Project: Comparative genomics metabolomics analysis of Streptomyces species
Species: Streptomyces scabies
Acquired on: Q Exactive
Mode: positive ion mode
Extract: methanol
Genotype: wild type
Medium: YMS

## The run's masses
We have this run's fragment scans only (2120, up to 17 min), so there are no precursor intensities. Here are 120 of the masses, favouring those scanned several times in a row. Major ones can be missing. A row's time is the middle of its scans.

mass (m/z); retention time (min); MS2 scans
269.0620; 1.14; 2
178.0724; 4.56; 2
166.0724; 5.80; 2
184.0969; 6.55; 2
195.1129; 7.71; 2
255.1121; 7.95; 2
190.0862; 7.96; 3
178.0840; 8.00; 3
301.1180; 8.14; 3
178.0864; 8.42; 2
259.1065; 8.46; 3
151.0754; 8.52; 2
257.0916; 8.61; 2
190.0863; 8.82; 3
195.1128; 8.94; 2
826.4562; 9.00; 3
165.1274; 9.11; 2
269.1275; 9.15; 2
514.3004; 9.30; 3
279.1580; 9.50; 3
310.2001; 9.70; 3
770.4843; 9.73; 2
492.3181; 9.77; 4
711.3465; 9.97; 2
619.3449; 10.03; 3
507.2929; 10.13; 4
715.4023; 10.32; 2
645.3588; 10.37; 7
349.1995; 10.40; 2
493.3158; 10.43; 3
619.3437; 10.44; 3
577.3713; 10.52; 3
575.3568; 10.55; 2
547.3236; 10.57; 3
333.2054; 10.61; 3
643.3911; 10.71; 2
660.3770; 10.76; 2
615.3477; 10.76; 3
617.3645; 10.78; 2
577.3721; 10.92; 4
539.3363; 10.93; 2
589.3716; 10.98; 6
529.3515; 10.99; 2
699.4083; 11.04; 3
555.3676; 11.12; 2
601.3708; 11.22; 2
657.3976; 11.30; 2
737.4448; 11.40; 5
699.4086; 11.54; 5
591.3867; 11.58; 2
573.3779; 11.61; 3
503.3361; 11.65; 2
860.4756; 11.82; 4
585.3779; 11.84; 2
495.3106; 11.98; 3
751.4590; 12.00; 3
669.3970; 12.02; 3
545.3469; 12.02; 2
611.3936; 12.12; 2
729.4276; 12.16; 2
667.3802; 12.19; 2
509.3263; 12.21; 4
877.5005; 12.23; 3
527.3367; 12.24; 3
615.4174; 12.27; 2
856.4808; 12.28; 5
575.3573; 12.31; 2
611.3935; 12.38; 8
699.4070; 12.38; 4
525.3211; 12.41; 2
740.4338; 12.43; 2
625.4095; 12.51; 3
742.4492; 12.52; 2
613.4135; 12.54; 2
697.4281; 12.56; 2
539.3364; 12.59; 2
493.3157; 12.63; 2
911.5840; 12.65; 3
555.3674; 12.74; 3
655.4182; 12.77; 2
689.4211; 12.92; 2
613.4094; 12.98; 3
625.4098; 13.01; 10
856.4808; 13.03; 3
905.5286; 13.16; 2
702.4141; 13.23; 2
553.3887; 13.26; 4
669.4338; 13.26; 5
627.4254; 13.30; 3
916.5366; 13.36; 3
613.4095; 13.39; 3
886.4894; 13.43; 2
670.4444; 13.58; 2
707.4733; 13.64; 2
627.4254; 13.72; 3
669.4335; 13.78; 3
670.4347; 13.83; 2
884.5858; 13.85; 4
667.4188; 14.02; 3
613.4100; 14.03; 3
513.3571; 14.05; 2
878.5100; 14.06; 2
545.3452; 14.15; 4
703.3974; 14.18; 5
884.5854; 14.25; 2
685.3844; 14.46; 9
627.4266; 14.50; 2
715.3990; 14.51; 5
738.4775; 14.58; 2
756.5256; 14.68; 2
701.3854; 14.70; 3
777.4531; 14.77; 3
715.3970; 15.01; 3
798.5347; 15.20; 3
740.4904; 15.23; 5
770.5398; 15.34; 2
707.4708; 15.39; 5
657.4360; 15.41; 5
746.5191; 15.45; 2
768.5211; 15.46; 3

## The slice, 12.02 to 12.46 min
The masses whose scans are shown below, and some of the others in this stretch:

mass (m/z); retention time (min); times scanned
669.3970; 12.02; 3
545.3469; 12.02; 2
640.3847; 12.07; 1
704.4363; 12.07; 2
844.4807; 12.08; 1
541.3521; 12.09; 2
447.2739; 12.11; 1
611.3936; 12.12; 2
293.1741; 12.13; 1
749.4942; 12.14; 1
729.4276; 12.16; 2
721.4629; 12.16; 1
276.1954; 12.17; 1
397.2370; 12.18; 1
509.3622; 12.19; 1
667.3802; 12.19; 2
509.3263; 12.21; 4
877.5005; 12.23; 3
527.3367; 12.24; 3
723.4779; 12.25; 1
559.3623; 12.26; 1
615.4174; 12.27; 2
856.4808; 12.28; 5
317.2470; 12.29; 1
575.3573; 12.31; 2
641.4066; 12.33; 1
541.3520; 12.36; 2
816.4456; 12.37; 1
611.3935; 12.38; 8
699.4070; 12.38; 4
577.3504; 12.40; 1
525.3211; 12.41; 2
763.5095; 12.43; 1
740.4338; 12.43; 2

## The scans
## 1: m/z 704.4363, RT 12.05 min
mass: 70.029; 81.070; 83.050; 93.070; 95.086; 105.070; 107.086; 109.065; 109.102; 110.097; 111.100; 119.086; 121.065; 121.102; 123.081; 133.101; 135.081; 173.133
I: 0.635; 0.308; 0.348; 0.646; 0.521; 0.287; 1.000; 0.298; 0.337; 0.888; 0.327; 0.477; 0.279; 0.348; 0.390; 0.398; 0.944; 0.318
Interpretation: Best ion formula, uncertain: C39H62NO10+. Estimated probability 0.51.
Fragment ions: 70.029: C3H4NO+; 81.070: C6H9+; 83.050: C5H7O+; 93.070: C7H9+; 95.086: C7H11+; 105.070: C8H9+; 107.086: C8H11+; 109.065: C7H9O+; 109.102: C8H13+; 110.097: C7H12N+; 119.086: C9H11+; 121.065: C8H9O+; 121.102: C9H13+; 123.081: C8H11O+; 133.101: C10H13+; 135.081: C9H11O+; 173.133: C13H17+

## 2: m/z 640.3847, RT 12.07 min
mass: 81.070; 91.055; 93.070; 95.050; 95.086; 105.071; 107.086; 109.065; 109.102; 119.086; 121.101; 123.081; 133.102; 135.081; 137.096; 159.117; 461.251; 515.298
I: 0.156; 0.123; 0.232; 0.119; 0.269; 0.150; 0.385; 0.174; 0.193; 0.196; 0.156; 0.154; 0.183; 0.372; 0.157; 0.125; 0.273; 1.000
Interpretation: By mass alone: 137.096 C9H13O+, 135.081 C9H11O+, 133.102 C10H13+, 123.081 C8H11O+, 121.101 C9H13+, 119.086 C9H11+, 109.102 C8H13+, 109.065 C7H9O+, 107.086 C8H11+, 105.071 C8H9+, 95.086 C7H11+, 95.050 C6H7O+, 93.070 C7H9+, 81.070 C6H9+.

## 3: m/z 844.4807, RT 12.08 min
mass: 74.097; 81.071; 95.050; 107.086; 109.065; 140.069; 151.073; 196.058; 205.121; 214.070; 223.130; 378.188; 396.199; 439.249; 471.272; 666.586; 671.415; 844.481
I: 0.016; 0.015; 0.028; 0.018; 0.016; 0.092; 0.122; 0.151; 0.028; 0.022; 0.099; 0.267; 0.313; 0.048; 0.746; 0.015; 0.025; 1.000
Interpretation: Ion C44H71NNaO13+, likely [M+Na]+ of C44H71NO13; structure open. Estimated probability 0.99. Likely class: Macrolides and analogues.
Fragment ions: 140.069: C5H11NNaO2+; 151.073: C7H12NaO2+; 196.058: C7H11NNaO4+; 223.130: C11H20NaO3+; 378.188: C18H29NNaO6+; 396.199: C18H31NNaO7+; 439.249: C27H35O5+; 471.272: C26H40NaO6+; 844.481: C44H71NNaO13+ (precursor)

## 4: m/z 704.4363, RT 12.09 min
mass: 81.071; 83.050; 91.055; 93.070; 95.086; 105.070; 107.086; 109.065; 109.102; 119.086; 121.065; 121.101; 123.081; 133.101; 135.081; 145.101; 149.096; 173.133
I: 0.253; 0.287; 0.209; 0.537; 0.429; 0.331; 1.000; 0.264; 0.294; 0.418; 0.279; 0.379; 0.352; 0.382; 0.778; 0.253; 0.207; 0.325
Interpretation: Best ion formula, uncertain: C39H62NO10+. Estimated probability 0.51.
Fragment ions: 81.071: C6H9+; 83.050: C5H7O+; 91.055: C7H7+; 93.070: C7H9+; 95.086: C7H11+; 105.070: C8H9+; 107.086: C8H11+; 109.065: C7H9O+; 109.102: C8H13+; 119.086: C9H11+; 121.065: C8H9O+; 121.101: C9H13+; 123.081: C8H11O+; 133.101: C10H13+; 135.081: C9H11O+; 145.101: C11H13+; 149.096: C10H13O+; 173.133: C13H17+

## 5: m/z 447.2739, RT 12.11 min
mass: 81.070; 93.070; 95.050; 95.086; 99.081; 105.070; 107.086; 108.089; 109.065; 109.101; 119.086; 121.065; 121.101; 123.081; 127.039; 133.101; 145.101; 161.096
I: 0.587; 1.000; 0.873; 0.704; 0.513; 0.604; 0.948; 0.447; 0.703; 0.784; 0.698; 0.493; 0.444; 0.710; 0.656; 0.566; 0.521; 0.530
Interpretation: Best ion formula, uncertain: C26H39O6+. Estimated probability 0.86.
Fragment ions: 81.070: C6H9+; 93.070: C7H9+; 95.050: C6H7O+; 95.086: C7H11+; 99.081: C6H11O+; 105.070: C8H9+; 107.086: C8H11+; 109.065: C7H9O+; 109.101: C8H13+; 119.086: C9H11+; 121.065: C8H9O+; 121.101: C9H13+; 123.081: C8H11O+; 127.039: C6H7O3+; 133.101: C10H13+; 145.101: C11H13+; 161.096: C11H13O+

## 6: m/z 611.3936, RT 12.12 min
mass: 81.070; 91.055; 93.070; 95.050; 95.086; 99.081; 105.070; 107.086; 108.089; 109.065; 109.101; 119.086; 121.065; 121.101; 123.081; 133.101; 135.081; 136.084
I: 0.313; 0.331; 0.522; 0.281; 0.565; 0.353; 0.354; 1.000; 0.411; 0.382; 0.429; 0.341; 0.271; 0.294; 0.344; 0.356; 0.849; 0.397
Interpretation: Ranked ion formulas (unconfirmed): C37H55O7+, score 0.64. Top candidate: [M+H]+ of C37H54O7. If C37H55O7+: assigned product ions: 135.081 C9H11O+, 133.101 C10H13+, 123.081 C8H11O+, 121.101 C9H13+, 121.065 C8H9O+, 119.086 C9H11+, 109.101 C8H13+, 109.065 C7H9O+, 107.086 C8H11+, 105.070 C8H9+, 99.081 C6H11O+, 95.086 C7H11+, 95.050 C6H7O+, 93.070 C7H9+, 91.055 C7H7+, 81.070 C6H9+. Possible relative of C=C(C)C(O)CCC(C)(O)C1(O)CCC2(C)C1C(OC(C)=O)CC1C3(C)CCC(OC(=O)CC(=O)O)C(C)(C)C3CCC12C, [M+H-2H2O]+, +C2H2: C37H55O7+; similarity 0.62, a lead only.

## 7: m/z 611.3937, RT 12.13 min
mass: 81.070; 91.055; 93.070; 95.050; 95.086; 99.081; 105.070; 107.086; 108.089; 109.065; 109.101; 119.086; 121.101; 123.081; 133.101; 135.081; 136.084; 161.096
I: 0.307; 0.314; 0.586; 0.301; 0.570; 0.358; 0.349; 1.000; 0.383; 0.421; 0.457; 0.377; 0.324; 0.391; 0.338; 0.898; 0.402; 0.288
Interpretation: Ranked ion formulas (unconfirmed): C37H55O7+, score 0.69. Top candidate: [M+H]+ of C37H54O7. If C37H55O7+: peaks explained: 161.096 C11H13O+, 135.081 C9H11O+, 133.101 C10H13+, 123.081 C8H11O+, 121.101 C9H13+, 119.086 C9H11+, 109.101 C8H13+, 109.065 C7H9O+, 107.086 C8H11+, 105.070 C8H9+, 99.081 C6H11O+, 95.086 C7H11+, 95.050 C6H7O+, 93.070 C7H9+, 91.055 C7H7+, 81.070 C6H9+. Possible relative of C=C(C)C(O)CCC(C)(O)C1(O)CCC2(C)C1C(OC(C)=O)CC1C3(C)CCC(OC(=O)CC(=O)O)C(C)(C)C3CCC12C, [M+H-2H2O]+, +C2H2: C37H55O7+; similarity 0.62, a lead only.

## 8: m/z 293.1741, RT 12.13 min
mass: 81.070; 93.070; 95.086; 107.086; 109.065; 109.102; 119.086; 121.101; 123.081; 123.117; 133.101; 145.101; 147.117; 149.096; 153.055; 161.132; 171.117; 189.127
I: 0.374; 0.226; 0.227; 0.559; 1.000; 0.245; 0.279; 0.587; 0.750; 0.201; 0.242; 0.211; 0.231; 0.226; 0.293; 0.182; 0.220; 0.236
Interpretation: Composition C17H25O4+; not identified further. Estimated probability 0.99.
Fragment ions: 81.070: C6H9+; 93.070: C7H9+; 95.086: C7H11+; 107.086: C8H11+; 109.065: C7H9O+; 109.102: C8H13+; 119.086: C9H11+; 121.101: C9H13+; 123.081: C8H11O+; 123.117: C9H15+; 133.101: C10H13+; 145.101: C11H13+; 147.117: C11H15+; 149.096: C10H13O+; 153.055: C8H9O3+; 161.132: C12H17+; 171.117: C13H15+; 189.127: C13H17O+

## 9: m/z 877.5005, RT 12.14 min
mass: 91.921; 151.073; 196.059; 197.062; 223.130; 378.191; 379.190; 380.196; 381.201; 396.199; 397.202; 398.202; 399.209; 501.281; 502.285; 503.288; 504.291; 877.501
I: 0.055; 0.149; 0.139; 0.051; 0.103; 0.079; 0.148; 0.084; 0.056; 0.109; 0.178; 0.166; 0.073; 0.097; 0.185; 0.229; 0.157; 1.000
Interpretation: Best ion formula, uncertain: C44H74N2NaO14+. Another ion of the same compound would help confirm this. Estimated probability 0.66.
Fragment ions: 151.073: C7H12NaO2+; 196.059: C7H11NNaO4+; 378.191: C20H28NO6+; 379.190: C24H27O4+; 380.196: C22H29NaO4+•; 381.201: C17H30N2NaO6+; 397.202: C24H29O5+; 398.202: C16H32NO10+; 501.281: C24H41N2O9+; 502.285: C21H44NO12+; 503.288: C28H41NO7+•; 877.501: C44H74N2NaO14+ (precursor)

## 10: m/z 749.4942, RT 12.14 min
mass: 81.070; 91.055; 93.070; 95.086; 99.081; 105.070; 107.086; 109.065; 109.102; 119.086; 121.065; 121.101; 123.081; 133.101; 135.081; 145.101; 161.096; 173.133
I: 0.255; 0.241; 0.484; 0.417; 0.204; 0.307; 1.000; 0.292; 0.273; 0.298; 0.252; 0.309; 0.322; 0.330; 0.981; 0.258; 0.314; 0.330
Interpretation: By mass alone: 173.133 C13H17+, 161.096 C11H13O+, 145.101 C11H13+, 135.081 C9H11O+, 133.101 C10H13+, 123.081 C8H11O+, 121.101 C9H13+, 121.065 C8H9O+, 119.086 C9H11+, 109.102 C8H13+, 109.065 C7H9O+, 107.086 C8H11+, 105.070 C8H9+, 99.081 C6H11O+, 95.086 C7H11+, 93.070 C7H9+, 91.055 C7H7+, 81.070 C6H9+. Often a marker: 91.055 (benzyl or tropylium); isomers are possible. Ranked ion formulas (unconfirmed): C41H69N2O10+, score 0.35.

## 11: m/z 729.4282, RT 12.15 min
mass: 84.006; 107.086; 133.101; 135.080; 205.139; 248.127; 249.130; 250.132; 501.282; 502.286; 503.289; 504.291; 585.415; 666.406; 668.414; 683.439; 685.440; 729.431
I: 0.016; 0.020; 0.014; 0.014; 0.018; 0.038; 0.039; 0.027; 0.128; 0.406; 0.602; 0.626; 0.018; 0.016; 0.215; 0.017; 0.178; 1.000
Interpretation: Best ion formula, uncertain: C38H62N2NaO10+. Estimated probability 0.51.
Fragment ions: 248.127: C12H19NNaO3+; 503.289: C28H41NO7+•; 668.414: C37H59NNaO8+; 685.440: C37H62N2NaO8+; 729.431: C38H62N2NaO10+ (precursor)

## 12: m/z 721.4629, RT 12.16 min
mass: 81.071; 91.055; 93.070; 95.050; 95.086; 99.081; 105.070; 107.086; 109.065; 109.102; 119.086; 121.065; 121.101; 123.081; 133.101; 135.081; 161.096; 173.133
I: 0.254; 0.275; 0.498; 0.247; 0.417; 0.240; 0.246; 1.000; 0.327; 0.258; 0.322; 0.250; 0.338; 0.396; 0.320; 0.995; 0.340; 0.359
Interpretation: By mass alone: 173.133 C13H17+, 135.081 C9H11O+, 133.101 C10H13+, 123.081 C8H11O+, 121.101 C9H13+, 121.065 C8H9O+, 119.086 C9H11+, 109.102 C8H13+, 109.065 C7H9O+, 107.086 C8H11+, 105.070 C8H9+, 99.081 C6H11O+, 95.086 C7H11+, 95.050 C6H7O+, 93.070 C7H9+, 91.055 C7H7+. Often a marker: 91.055 (benzyl or tropylium); isomers are possible. Ranked ion formulas (unconfirmed): C39H65N2O10+, score 0.31.

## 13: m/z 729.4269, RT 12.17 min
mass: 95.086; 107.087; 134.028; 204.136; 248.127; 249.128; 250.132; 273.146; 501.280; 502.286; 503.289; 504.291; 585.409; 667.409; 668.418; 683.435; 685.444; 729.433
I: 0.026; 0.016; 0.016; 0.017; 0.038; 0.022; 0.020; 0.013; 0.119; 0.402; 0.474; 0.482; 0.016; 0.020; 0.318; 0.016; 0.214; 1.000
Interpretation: Best ion formula, uncertain: C38H62N2NaO10+. Estimated probability 0.51.
Fragment ions: 95.086: C7H11+; 248.127: C12H19NNaO3+; 249.128: C18H17O+; 503.289: C28H41NO7+•; 729.433: C38H62N2NaO10+ (precursor)

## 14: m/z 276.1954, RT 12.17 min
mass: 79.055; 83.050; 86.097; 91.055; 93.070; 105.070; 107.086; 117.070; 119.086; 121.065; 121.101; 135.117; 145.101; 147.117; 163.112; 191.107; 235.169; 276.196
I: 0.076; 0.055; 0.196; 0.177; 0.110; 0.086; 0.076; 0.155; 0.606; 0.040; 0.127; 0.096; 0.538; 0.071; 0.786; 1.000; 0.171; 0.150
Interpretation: Ion C17H26NO2+, likely [M+H]+ of C17H25NO2; structure open. Estimated probability 0.88.
Fragment ions: 79.055: C6H7+; 83.050: C5H7O+; 86.097: C5H12N+; 91.055: C7H7+; 93.070: C7H9+; 105.070: C8H9+; 107.086: C8H11+; 117.070: C9H9+; 119.086: C9H11+; 121.065: C8H9O+; 121.101: C9H13+; 135.117: C10H15+; 145.101: C11H13+; 147.117: C11H15+; 163.112: C11H15O+; 191.107: C12H15O2+; 235.169: C15H23O2+; 276.196: C17H26NO2+ (precursor)

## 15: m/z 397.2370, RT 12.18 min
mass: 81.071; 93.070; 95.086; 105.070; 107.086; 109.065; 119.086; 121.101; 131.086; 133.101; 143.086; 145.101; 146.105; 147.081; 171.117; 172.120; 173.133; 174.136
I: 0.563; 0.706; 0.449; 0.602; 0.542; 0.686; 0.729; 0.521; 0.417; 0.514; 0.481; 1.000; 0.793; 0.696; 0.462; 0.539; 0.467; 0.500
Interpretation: Best ion formula, uncertain: C25H33O4+. Estimated probability 0.80.
Candidates for C25H32O4 [M+H]+, with the chance of each: CC(C=CC=C(C)CCCc1ccoc1)=CCCC(C)C=C1OC(=O)C(C)=C1O 13%; CC(=CC1C=C(C)C2CCC(C)C2C12OC(O)=C(C)C2=O)CCCc1ccoc1 9%; CC(=CC=CC1(C)CCCc2ccoc21)CCCC(C)C=C1OC(=O)C(C)=C1O 4%; something else 74%
Fragment ions: 81.071: C6H9+; 93.070: C7H9+; 95.086: C7H11+; 105.070: C8H9+; 107.086: C8H11+; 109.065: C7H9O+; 119.086: C9H11+; 121.101: C9H13+; 131.086: C10H11+; 133.101: C10H13+; 143.086: C11H11+; 145.101: C11H13+; 147.081: C10H11O+; 171.117: C13H15+; 173.133: C13H17+

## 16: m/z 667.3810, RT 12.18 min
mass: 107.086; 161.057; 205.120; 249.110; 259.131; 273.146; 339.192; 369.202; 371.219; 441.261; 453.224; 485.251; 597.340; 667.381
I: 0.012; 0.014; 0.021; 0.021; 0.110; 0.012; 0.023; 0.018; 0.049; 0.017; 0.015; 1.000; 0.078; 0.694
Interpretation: Ion C37H56NaO9+, likely [M+Na]+ of C37H56O9; structure open. Estimated probability 0.98.
Fragment ions: 259.131: C14H20NaO3+; 371.219: C21H32NaO4+; 485.251: C26H38NaO7+; 597.340: C33H50NaO8+; 667.381: C37H56NaO9+ (precursor)

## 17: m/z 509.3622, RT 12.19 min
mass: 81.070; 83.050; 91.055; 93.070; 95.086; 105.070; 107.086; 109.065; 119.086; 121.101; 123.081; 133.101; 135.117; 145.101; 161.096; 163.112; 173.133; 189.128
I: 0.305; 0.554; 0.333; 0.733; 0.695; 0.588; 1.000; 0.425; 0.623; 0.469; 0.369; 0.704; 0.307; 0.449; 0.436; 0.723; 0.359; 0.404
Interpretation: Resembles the [M+H-H2O]+ spectrum of enoxolone (CC1(C(=O)O)CCC2(C)CCC3(C)C(=CC(=O)C4C5(C)CCC(O)C(C)(C)C5CCC43C)C2C1, m/z 453.3363); the precursor differs by +C3H4O. That gives C33H49O4+. The scaffold is a hypothesis.
Fragment ions: 81.070: C6H9+; 91.055: C7H7+; 93.070: C7H9+; 95.086: C7H11+; 105.070: C8H9+; 107.086: C8H11+; 109.065: C7H9O+; 119.086: C9H11+; 121.101: C9H13+; 123.081: C8H11O+; 133.101: C10H13+; 135.117: C10H15+; 145.101: C11H13+; 161.096: C11H13O+; 163.112: C11H15O+; 173.133: C13H17+; 189.128: C13H17O+

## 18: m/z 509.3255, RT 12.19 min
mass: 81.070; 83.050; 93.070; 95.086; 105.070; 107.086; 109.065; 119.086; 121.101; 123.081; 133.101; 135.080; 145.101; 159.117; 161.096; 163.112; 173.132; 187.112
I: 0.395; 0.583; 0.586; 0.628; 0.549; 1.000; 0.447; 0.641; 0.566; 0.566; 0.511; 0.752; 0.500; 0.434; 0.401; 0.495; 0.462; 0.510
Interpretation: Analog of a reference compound (C#CCOC(=O)C1(C)CCC2(C)CCC3(C)C(=C2C1)CC(=O)C1C2(C)CCC(OC(C)=O)C(C)(C)C2CCC13C); mass difference -42.0470, -C3H6. That gives C32H44O5 ([M+H]+). Treat the relationship as a lead only.
Fragment ions: 81.070: C6H9+; 83.050: C5H7O+; 93.070: C7H9+; 95.086: C7H11+; 105.070: C8H9+; 107.086: C8H11+; 109.065: C7H9O+; 119.086: C9H11+; 121.101: C9H13+; 123.081: C8H11O+; 133.101: C10H13+; 135.080: C9H11O+; 145.101: C11H13+; 159.117: C12H15+; 161.096: C11H13O+; 173.132: C13H17+

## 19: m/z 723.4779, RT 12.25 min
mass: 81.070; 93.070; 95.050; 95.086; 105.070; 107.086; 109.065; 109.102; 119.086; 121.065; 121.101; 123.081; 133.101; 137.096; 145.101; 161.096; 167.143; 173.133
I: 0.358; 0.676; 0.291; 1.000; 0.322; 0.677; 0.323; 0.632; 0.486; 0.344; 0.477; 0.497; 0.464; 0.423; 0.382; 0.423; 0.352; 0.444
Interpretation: By mass alone: 173.133 C13H17+, 167.143 C11H19O+, 145.101 C11H13+, 137.096 C9H13O+, 133.101 C10H13+, 123.081 C8H11O+, 121.101 C9H13+, 121.065 C8H9O+, 119.086 C9H11+, 109.102 C8H13+, 109.065 C7H9O+, 107.086 C8H11+, 105.070 C8H9+, 95.086 C7H11+, 95.050 C6H7O+, 93.070 C7H9+, 81.070 C6H9+. Ranked ion formulas (unconfirmed): C51H63O3+, score 0.28.

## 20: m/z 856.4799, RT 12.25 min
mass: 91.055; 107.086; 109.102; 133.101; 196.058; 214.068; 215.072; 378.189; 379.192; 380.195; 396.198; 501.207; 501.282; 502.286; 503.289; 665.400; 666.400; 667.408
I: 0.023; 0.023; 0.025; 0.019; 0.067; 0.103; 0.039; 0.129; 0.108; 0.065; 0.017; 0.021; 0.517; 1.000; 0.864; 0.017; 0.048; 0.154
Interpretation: Best ion formula, uncertain: C45H71NNaO13+. Estimated probability 0.64.
Candidates for C45H71NO13 [M+Na]+, with the chance of each: CC=CC1OC(O)(C(C)C(O)C(C)C2OC(=O)C(OC)=CC(C)=CC(C)C(O)C(CC)C=C(C)CC(C)=CC=CC2O)CC(OC2CC(O)C(OC(N)=O)C(C)O2)C1C (in silico) 7%; CC=CC1OC(O)(C(C)C(O)C(C)C2OC(=O)C(OC)=CC(C)=CC(C)C(O)C(C)C=C(C)CC(C)=CC=CC2OC)CC(OC2CC(O)C(OC(N)=O)C(C)O2)C1C (in silico) 5%; something else 88%
Fragment ions: 196.058: C7H11NNaO4+; 214.068: C7H13NNaO5+; 378.189: C18H29NNaO6+; 379.192: C24H27O4+; 501.282: C27H42NaO7+; 502.286: C21H44NO12+; 503.289: C28H41NO7+•; 667.408: C36H59O11+

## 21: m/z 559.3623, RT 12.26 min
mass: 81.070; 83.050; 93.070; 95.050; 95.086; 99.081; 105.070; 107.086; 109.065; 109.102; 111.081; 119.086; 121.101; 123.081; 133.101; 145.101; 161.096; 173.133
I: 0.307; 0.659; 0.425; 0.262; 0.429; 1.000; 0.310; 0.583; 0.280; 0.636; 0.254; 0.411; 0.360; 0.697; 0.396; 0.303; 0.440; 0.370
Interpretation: Best ion formula, uncertain: C33H51O7+. Estimated probability 0.90.
Fragment ions: 81.070: C6H9+; 83.050: C5H7O+; 93.070: C7H9+; 95.050: C6H7O+; 95.086: C7H11+; 99.081: C6H11O+; 105.070: C8H9+; 107.086: C8H11+; 109.065: C7H9O+; 109.102: C8H13+; 111.081: C7H11O+; 119.086: C9H11+; 121.101: C9H13+; 123.081: C8H11O+; 133.101: C10H13+; 145.101: C11H13+; 161.096: C11H13O+; 173.133: C13H17+

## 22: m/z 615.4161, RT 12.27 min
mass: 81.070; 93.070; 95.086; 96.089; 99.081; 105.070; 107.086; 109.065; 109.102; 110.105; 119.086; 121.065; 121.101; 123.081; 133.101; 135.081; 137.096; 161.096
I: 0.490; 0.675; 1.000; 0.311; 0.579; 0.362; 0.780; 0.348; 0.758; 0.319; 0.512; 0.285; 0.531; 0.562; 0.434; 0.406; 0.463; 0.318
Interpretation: By mass alone: 161.096 C11H13O+, 137.096 C9H13O+, 135.081 C9H11O+, 133.101 C10H13+, 123.081 C8H11O+, 121.101 C9H13+, 121.065 C8H9O+, 119.086 C9H11+, 109.102 C8H13+, 109.065 C7H9O+, 107.086 C8H11+, 105.070 C8H9+, 99.081 C6H11O+, 95.086 C7H11+, 93.070 C7H9+, 81.070 C6H9+. Ranked ion formulas (unconfirmed): C39H55N2O4+, score 0.12.

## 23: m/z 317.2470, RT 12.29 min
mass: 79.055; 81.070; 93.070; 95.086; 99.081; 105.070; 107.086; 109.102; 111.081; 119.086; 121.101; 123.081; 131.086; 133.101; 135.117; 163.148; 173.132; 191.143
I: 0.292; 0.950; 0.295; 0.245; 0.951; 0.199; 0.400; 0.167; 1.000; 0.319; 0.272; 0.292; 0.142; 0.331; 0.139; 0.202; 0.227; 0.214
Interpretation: Ion C21H33O2+, likely [M+H]+ of C21H32O2; structure open. Estimated probability 0.85.
Fragment ions: 79.055: C6H7+; 81.070: C6H9+; 93.070: C7H9+; 95.086: C7H11+; 99.081: C6H11O+; 105.070: C8H9+; 107.086: C8H11+; 109.102: C8H13+; 111.081: C7H11O+; 119.086: C9H11+; 121.101: C9H13+; 123.081: C8H11O+; 131.086: C10H11+; 133.101: C10H13+; 135.117: C10H15+; 163.148: C12H19+; 173.132: C13H17+; 191.143: C13H19O+

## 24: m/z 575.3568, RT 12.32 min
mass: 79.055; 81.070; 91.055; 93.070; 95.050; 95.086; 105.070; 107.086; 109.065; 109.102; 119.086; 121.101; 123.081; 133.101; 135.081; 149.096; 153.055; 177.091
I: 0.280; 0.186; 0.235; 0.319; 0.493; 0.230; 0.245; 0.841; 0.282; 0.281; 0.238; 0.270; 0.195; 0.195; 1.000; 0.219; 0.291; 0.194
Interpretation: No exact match. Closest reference: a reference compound, CC1OC(=O)C(C)C1CC(O)C(C)(O)C1CCC2(O)C3=C(CCC12C)C1(C)CC(O)C(O)CC1C(=O)C3 ([M+H]+ 521.3109), shifted by +54.0470 (+C4H6). That gives C33H50O8 ([M+H]+). Treat the relationship as a lead only.
Fragment ions: 79.055: C6H7+; 81.070: C6H9+; 91.055: C7H7+; 93.070: C7H9+; 95.050: C6H7O+; 95.086: C7H11+; 105.070: C8H9+; 107.086: C8H11+; 109.065: C7H9O+; 109.102: C8H13+; 119.086: C9H11+; 121.101: C9H13+; 123.081: C8H11O+; 133.101: C10H13+; 135.081: C9H11O+; 149.096: C10H13O+

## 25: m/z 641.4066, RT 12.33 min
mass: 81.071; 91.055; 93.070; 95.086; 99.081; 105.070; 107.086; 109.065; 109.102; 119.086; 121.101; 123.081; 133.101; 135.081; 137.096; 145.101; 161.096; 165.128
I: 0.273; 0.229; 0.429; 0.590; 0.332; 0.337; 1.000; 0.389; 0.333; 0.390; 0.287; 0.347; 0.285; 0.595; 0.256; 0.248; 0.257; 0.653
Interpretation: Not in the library, but it fragments like carbenoxolone (CC1(C(=O)O)CCC2(C)CCC3(C)C(=CC(=O)C4C5(C)CCC(OC(=O)CCC(=O)O)C(C)(C)C5CCC43C)C2C1) offset by +70.0419 = +C4H6O. Ion C38H57O8+, neutral C38H56O8. The link is tentative.
Fragment ions: 81.071: C6H9+; 91.055: C7H7+; 93.070: C7H9+; 95.086: C7H11+; 105.070: C8H9+; 107.086: C8H11+; 109.065: C7H9O+; 109.102: C8H13+; 119.086: C9H11+; 121.101: C9H13+; 123.081: C8H11O+; 133.101: C10H13+; 135.081: C9H11O+; 137.096: C9H13O+; 145.101: C11H13+; 161.096: C11H13O+; 165.128: C11H17O+

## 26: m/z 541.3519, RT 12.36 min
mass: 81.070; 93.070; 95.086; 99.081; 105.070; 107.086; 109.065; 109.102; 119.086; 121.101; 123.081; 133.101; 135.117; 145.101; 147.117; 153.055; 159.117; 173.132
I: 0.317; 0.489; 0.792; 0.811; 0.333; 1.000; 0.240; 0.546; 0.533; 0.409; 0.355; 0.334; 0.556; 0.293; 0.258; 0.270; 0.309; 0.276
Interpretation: Composition C33H49O6+; not identified further. Estimated probability 0.98.
Fragment ions: 81.070: C6H9+; 93.070: C7H9+; 95.086: C7H11+; 99.081: C6H11O+; 105.070: C8H9+; 107.086: C8H11+; 109.065: C7H9O+; 109.102: C8H13+; 119.086: C9H11+; 121.101: C9H13+; 123.081: C8H11O+; 133.101: C10H13+; 135.117: C10H15+; 145.101: C11H13+; 147.117: C11H15+; 153.055: C8H9O3+; 159.117: C12H15+; 173.132: C13H17+

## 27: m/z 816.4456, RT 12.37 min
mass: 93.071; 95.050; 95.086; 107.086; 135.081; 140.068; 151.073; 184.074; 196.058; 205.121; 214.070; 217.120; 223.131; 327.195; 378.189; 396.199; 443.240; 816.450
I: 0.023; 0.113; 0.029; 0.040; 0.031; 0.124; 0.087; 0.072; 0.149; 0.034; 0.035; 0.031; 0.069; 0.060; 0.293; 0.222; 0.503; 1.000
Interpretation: By mass alone: 135.081 C9H11O+, 95.050 C6H7O+.

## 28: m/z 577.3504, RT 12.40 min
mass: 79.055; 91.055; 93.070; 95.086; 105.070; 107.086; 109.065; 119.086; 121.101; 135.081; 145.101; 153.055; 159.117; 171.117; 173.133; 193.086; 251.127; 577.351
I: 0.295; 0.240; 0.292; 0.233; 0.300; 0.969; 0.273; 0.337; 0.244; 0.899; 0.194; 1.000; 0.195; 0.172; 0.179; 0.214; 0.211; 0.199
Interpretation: Best ion formula, uncertain: C34H50NaO6+. Another ion of the same compound would help confirm this. Estimated probability 0.80.
Fragment ions: 79.055: C6H7+; 91.055: C7H7+; 93.070: C7H9+; 95.086: C7H11+; 105.070: C8H9+; 107.086: C8H11+; 109.065: C7H9O+; 119.086: C9H11+; 121.101: C9H13+; 135.081: C9H11O+; 145.101: C11H13+; 153.055: C8H9O3+; 159.117: C12H15+; 171.117: C13H15+; 173.133: C13H17+; 193.086: C11H13O3+; 577.351: C34H50NaO6+ (precursor)

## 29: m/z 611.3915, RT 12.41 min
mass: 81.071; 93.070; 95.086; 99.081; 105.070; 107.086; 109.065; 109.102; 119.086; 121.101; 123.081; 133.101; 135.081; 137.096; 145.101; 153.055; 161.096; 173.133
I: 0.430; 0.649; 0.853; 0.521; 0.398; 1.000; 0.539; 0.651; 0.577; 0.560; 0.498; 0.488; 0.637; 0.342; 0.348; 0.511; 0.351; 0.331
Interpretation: By mass alone: 173.133 C13H17+, 153.055 C8H9O3+, 145.101 C11H13+, 137.096 C9H13O+, 135.081 C9H11O+, 133.101 C10H13+, 123.081 C8H11O+, 121.101 C9H13+, 119.086 C9H11+, 109.102 C8H13+, 109.065 C7H9O+, 107.086 C8H11+, 105.070 C8H9+, 99.081 C6H11O+, 95.086 C7H11+, 93.070 C7H9+. Ranked ion formulas (unconfirmed): C30H60O10P+, score 0.38; C35H56NaO7+, score 0.10.

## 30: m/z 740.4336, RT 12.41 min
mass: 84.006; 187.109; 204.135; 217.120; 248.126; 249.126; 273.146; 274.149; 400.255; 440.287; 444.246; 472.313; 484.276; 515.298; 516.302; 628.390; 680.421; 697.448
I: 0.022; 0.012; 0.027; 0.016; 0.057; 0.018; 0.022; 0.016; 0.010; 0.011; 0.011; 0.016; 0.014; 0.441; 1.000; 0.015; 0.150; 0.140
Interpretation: Best ion formula, uncertain: C40H63NNaO10+.

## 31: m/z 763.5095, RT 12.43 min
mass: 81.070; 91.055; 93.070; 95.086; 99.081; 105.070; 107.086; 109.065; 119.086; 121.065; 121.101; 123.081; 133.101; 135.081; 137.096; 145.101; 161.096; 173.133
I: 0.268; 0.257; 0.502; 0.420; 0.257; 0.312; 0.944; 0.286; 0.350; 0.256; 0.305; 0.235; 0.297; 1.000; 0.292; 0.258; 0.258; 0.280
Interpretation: By mass alone: 173.133 C13H17+, 145.101 C11H13+, 137.096 C9H13O+, 135.081 C9H11O+, 133.101 C10H13+, 123.081 C8H11O+, 121.101 C9H13+, 121.065 C8H9O+, 119.086 C9H11+, 109.065 C7H9O+, 107.086 C8H11+, 105.070 C8H9+, 99.081 C6H11O+, 95.086 C7H11+, 93.070 C7H9+, 91.055 C7H7+, 81.070 C6H9+. Often a marker: 91.055 (benzyl or tropylium); isomers are possible.

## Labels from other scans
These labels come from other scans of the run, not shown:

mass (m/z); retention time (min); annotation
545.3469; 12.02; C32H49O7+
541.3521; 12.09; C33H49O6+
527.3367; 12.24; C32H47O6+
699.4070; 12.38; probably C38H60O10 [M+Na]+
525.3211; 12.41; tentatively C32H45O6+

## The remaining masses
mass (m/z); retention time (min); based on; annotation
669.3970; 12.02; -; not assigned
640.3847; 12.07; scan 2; not assigned
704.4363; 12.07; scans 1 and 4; tentatively C39H62NO10+
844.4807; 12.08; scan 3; probably C44H71NO13 [M+Na]+
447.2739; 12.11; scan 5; tentatively C26H39O6+
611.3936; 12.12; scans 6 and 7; not assigned
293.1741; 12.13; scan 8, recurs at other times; C17H25O4+ (perhaps background, or a peak's tail)
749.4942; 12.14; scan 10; not assigned
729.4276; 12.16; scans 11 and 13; tentatively C38H62N2NaO10+
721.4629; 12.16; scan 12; not assigned
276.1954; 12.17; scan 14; probably C17H25NO2 [M+H]+
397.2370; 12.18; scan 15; tentatively C25H33O4+
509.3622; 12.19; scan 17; C33H49O4+
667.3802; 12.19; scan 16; probably C37H56O9 [M+Na]+
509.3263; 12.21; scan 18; probably C32H44O5 [M+H]+
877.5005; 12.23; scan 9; tentatively C44H74N2NaO14+
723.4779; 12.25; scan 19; not assigned
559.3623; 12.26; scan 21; tentatively C33H51O7+
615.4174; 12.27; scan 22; not assigned
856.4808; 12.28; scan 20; tentatively C45H71NNaO13+
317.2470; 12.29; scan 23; probably C21H32O2 [M+H]+
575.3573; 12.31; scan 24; probably C33H50O8 [M+H]+
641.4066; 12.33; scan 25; C38H57O8+
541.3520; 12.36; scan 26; C33H49O6+
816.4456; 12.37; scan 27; not assigned
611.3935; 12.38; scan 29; not assigned
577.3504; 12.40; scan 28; tentatively C34H50NaO6+
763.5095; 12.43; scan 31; not assigned
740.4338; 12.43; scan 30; tentatively C40H63NNaO10+